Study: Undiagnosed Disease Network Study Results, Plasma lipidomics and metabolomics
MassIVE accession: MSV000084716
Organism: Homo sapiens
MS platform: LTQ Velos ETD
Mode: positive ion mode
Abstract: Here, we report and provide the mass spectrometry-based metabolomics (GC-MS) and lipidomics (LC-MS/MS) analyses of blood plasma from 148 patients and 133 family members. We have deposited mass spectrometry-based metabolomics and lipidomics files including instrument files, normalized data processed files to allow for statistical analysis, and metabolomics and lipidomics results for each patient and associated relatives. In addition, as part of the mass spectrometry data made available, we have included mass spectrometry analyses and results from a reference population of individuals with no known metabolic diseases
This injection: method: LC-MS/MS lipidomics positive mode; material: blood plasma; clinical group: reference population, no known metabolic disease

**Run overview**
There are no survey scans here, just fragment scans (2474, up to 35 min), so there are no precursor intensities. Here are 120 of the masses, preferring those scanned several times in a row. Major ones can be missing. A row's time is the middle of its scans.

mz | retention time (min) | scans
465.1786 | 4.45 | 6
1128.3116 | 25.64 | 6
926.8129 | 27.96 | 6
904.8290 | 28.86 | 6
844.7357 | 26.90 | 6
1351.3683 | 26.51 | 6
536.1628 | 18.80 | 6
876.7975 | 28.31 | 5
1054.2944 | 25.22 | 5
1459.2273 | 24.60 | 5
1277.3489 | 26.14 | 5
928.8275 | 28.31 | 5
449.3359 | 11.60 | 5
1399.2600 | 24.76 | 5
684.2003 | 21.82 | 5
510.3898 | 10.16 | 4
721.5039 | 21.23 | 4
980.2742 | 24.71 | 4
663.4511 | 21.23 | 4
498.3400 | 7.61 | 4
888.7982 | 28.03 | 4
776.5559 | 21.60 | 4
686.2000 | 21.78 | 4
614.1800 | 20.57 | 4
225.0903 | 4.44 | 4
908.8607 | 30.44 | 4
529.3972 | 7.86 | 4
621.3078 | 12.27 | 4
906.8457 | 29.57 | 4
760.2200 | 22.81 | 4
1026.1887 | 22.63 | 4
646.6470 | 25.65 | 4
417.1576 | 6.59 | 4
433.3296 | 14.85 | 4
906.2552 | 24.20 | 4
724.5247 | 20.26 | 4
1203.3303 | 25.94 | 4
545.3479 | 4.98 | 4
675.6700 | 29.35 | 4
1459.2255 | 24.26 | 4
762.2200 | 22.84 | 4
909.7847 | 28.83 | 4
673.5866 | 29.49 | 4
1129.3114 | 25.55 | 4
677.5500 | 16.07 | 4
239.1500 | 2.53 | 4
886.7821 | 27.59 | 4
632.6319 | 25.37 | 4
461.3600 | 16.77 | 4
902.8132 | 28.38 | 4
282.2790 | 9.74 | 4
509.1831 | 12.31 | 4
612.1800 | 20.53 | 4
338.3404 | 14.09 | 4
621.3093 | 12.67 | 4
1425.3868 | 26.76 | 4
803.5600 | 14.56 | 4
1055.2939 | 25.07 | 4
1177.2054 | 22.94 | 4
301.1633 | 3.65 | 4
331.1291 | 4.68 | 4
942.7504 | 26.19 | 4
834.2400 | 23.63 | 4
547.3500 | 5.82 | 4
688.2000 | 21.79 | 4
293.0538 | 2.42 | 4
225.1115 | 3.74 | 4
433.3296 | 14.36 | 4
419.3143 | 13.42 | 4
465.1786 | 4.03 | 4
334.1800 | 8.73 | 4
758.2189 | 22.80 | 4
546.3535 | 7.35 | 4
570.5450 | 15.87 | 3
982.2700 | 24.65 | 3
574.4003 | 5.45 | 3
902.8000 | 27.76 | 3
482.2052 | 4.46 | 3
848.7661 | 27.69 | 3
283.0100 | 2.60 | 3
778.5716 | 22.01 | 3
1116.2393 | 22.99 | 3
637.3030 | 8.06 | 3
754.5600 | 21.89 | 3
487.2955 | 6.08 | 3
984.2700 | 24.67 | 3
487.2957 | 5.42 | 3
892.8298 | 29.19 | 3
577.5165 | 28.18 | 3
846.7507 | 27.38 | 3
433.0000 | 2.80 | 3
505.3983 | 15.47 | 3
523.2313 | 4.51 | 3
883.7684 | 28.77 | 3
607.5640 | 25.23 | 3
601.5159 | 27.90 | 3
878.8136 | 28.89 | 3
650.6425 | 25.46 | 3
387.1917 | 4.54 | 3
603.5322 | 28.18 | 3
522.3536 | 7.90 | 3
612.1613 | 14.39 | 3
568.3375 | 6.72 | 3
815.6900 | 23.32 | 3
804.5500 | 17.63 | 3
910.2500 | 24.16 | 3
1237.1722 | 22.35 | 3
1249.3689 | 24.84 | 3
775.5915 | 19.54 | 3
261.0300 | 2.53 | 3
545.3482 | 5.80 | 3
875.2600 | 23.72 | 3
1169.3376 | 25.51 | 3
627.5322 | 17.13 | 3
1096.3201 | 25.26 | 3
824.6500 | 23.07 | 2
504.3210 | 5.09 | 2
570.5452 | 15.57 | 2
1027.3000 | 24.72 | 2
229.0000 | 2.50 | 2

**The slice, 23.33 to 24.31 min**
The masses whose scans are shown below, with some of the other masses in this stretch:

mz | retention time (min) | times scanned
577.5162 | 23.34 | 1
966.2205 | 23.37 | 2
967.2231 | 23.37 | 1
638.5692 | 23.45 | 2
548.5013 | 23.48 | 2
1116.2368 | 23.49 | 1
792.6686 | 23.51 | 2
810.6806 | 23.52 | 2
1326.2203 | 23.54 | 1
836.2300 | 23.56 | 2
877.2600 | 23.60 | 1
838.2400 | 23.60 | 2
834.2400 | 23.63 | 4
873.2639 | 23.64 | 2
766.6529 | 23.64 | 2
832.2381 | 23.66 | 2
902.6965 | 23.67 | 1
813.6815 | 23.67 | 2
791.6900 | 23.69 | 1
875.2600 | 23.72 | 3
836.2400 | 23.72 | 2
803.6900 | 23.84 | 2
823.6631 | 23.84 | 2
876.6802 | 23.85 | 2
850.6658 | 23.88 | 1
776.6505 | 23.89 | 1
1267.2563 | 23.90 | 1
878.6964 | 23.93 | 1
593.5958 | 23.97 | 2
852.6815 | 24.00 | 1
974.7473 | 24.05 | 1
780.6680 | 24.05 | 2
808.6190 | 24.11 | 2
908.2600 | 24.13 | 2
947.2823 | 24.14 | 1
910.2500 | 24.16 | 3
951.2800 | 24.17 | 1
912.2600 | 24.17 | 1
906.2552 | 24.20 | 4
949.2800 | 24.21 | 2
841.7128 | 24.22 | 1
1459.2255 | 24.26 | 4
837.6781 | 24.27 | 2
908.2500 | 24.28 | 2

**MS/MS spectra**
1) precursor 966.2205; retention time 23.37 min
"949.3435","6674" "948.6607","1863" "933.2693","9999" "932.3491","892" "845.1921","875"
Likely siloxane background ion. This scan alone may not settle the call.

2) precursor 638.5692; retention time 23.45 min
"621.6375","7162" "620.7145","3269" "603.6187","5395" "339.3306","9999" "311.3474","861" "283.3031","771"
The ion is C39H76NO5+. This scan alone may not settle the call. Some main peaks are unassigned, so the spectrum may be mixed.

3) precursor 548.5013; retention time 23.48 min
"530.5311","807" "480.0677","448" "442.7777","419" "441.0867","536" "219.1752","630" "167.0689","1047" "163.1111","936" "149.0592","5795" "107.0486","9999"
Likely Irganox 1076, CCCCCCCCCCCCCCCCCCOC(=O)CCc1cc(C(C)(C)C)c(O)c(C(C)(C)C)c1 or a close isomer (C35H62O3, [M+NH4]+). Class: Fatty Acyls. This scan alone may not settle the call.
Peaks: 107.0486 C7H7O+ | 149.0592 C9H9O2+ | 163.1111 C11H15O+ | 167.0689 C9H11O3+
Candidates for C35H62O3 [M+NH4]+, with the chance of each: Irganox 1076, CCCCCCCCCCCCCCCCCCOC(=O)CCc1cc(C(C)(C)C)c(O)c(C(C)(C)C)c1, p=0.35 | docosyl 3-(3-tert-butyl-4-hydroxyphenyl)propanoate, CCCCCCCCCCCCCCCCCCCCCCOC(=O)CCc1ccc(O)c(C(C)(C)C)c1, p=0.11 | hexacosyl 3-(4-hydroxyphenyl)propanoate, CCCCCCCCCCCCCCCCCCCCCCCCCCOC(=O)CCc1ccc(O)cc1, p=0.06 | CCCCCCCCCCCCCCC(CCC)OC(=O)CCc1cc(C(C)(C)C)c(O)c(C(C)(C)C)c1, p=0.04 | CCCCCCCCCCCC(CCCCCC)OC(=O)CCc1cc(C(C)(C)C)c(O)c(C(C)(C)C)c1, p=0.03 | something else, p=0.41

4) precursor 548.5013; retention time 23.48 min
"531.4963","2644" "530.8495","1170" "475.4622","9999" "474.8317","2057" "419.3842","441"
The ion is C35H66NO3+. This scan alone may not settle the call. Some main peaks are unassigned, so the spectrum may be mixed.

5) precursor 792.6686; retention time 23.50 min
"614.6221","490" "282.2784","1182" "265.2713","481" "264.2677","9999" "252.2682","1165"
Likely the lipid HexCer 42:2;O2 (C48H91NO8, [M+H-H2O]+).
Peaks: 252.2682 C17H34N+ | 264.2677 C18H34N+ | 282.2784 C18H36NO+ | 614.6221 C42H80NO+ loss of C6H10O6

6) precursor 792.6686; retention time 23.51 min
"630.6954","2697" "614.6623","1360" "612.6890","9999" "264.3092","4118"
Ion formula probably C48H90NO7+. This scan alone may not settle the call. Some main peaks are unassigned, so the spectrum may be mixed.

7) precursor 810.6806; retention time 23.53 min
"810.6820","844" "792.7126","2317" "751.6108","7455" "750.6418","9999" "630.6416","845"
Ion formula probably C48H92NO8+. This scan alone may not settle the call.

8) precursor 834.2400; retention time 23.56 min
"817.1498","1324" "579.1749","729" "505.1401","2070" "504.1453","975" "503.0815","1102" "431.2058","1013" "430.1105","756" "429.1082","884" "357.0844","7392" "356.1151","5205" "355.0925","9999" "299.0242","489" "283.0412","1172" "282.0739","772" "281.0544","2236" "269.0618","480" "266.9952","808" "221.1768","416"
Likely siloxane background ion. This scan alone may not settle the call.

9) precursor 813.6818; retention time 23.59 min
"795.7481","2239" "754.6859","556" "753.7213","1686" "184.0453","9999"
Ion formula probably C47H94N2O6P+. This scan alone may not settle the call.

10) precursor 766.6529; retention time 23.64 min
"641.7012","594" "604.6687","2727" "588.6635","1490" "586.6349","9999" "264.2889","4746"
The ion is C46H88NO7+. This scan alone may not settle the call.

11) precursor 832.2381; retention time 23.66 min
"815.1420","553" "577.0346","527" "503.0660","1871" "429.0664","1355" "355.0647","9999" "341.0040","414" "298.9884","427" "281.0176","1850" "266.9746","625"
Likely siloxane background ion. This scan alone may not settle the call.

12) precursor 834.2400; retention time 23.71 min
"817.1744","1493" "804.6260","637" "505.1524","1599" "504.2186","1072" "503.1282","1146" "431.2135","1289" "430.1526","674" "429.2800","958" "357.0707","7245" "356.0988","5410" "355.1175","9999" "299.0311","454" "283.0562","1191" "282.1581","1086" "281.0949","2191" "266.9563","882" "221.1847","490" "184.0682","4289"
Likely siloxane background ion. This scan alone may not settle the call.

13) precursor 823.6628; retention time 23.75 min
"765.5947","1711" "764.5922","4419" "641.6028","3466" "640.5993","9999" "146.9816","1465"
Likely formula C46H93N2O6P ([M+Na]+, ion C46H93N2NaO6P+). Class: Sphingolipids.
Peaks: 146.9816 C2H5NaO4P+ | 764.5922 C43H84NNaO6P+ loss of C3H9N

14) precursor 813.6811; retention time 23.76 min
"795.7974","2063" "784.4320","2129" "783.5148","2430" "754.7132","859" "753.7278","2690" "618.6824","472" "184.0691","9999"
The ion is C47H94N2O6P+.

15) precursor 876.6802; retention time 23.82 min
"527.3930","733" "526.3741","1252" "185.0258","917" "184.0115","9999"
Ion formula probably C52H95NO7P+. This scan alone may not settle the call.

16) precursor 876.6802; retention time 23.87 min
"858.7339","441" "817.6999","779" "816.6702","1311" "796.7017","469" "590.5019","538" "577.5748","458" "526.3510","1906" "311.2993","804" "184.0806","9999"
Ion formula probably C50H96NNaO7P+. Another ion of the same compound would help confirm this.

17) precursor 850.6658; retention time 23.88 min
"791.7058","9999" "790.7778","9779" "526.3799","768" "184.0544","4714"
Ion formula probably C50H93NO7P+. This scan alone may not settle the call.

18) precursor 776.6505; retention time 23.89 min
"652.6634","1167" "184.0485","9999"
Ion formula probably C44H91NO7P+. Class: Glycerophospholipids. This scan alone may not settle the call.

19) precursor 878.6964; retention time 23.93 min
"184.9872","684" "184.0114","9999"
Ion formula probably C52H97NO7P+. This scan alone may not settle the call.

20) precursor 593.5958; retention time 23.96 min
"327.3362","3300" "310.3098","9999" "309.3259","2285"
Likely CCCCCCCCCCCCCCCCCC(=O)NCCNC(=O)CCCCCCCCCCCCCCCCC or a close isomer (C38H76N2O2, [M+H]+). Class: Fatty Acyls.
Peaks: 309.3259 C20H41N2+ | 310.3098 C20H40NO+ | 327.3362 C20H43N2O+

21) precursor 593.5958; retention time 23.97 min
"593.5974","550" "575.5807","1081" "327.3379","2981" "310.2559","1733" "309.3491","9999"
Ion formula probably C38H77N2O2+. This scan alone may not settle the call.

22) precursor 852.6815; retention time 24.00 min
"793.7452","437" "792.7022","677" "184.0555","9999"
Ion formula probably C50H95NO7P+. This scan alone may not settle the call. Some main peaks are unassigned, so the spectrum may be mixed.

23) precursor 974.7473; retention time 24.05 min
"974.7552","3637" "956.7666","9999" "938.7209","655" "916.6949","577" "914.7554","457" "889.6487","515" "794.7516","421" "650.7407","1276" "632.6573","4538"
Ion formula probably C54H104NO13+. This scan alone may not settle the call. Some main peaks are unassigned, so the spectrum may be mixed.

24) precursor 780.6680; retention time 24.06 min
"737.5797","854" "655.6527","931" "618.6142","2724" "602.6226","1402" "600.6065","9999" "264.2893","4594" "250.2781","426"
Ion formula probably C47H90NO7+. Another ion of the same compound would help confirm this.
Peaks: 600.6065 C41H78NO+ loss of C6H12O6 | 602.6226 C41H80NO+ loss of C6H10O6

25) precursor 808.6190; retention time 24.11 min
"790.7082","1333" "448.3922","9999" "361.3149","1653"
The ion is C47H87NO7P+. This scan alone may not settle the call.

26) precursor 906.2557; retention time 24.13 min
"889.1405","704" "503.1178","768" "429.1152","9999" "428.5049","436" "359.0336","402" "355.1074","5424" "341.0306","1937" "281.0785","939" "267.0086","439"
Likely siloxane background ion. This scan alone may not settle the call.

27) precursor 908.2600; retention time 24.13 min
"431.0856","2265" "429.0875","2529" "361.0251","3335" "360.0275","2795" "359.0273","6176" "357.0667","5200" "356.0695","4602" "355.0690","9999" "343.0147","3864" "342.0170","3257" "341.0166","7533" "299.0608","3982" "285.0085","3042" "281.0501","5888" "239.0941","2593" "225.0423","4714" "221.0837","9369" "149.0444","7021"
Small ions: 149.0444 C5H9O5+.

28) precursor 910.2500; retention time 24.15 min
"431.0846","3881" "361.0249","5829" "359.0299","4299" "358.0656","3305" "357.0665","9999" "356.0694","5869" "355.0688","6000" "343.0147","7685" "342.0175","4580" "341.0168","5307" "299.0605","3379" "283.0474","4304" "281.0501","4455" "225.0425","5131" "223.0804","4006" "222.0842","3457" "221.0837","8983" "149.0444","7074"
Small ions: 149.0444 C5H9O5+.

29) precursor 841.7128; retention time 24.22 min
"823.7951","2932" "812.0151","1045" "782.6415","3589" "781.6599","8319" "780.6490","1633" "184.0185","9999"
Ion formula probably C49H98N2O6P+. This scan alone may not settle the call.

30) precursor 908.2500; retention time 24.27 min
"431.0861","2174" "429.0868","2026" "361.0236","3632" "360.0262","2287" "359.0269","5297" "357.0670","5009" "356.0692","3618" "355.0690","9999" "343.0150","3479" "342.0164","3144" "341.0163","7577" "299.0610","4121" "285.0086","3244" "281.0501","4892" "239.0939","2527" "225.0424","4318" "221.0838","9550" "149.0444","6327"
Small ions: 149.0444 C5H9O5+.

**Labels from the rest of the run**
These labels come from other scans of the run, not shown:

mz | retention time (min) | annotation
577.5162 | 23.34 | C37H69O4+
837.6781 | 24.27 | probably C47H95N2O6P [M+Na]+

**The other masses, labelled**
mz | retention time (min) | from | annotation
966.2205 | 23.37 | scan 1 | probably a siloxane background ion
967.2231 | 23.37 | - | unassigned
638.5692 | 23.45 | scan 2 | probably C39H76NO5+ (the spectrum may be mixed)
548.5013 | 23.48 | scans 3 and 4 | likely Irganox 1076 or an isomer, C35H62O3 [M+NH4]+, usually a lab contaminant
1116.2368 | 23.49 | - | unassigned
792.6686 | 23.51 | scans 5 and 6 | likely HexCer 42:2;O2, C48H91NO8 [M+H-H2O]+
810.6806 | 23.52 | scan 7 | tentatively C48H92NO8+
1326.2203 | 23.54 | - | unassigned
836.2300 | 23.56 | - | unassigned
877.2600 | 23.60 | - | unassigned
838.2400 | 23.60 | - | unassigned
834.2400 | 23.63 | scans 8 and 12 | probably a siloxane background ion
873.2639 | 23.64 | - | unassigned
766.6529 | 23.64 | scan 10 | probably C46H88NO7+
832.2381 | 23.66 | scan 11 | probably a siloxane background ion
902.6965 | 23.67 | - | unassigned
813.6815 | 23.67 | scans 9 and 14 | tentatively C47H94N2O6P+
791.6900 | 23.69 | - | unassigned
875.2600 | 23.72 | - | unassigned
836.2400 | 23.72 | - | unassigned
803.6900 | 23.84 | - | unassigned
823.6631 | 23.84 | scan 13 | probably C46H93N2O6P [M+Na]+
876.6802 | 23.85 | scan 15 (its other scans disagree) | tentatively C52H95NO7P+
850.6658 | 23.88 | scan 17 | tentatively C50H93NO7P+
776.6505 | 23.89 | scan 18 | tentatively C44H91NO7P+
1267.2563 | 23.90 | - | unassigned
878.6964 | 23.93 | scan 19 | tentatively C52H97NO7P+
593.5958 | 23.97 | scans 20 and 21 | likely CCCCCCCCCCCCCCCCCC(=O)NCCNC(=O)CCCCCCCCCCCCCCCCC or an isomer, C38H76N2O2 [M+H]+, usually a lab contaminant
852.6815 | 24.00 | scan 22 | tentatively C50H95NO7P+ (the spectrum may be mixed)
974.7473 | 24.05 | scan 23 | tentatively C54H104NO13+ (the spectrum may be mixed)
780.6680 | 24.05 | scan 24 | tentatively C47H90NO7+
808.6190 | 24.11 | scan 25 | probably C47H87NO7P+
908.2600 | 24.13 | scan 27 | unassigned
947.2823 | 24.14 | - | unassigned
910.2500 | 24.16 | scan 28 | unassigned
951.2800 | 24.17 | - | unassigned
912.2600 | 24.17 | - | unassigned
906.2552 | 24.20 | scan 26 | probably a siloxane background ion
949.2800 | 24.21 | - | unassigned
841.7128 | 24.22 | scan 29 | tentatively C49H98N2O6P+
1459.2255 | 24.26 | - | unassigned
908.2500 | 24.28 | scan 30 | unassigned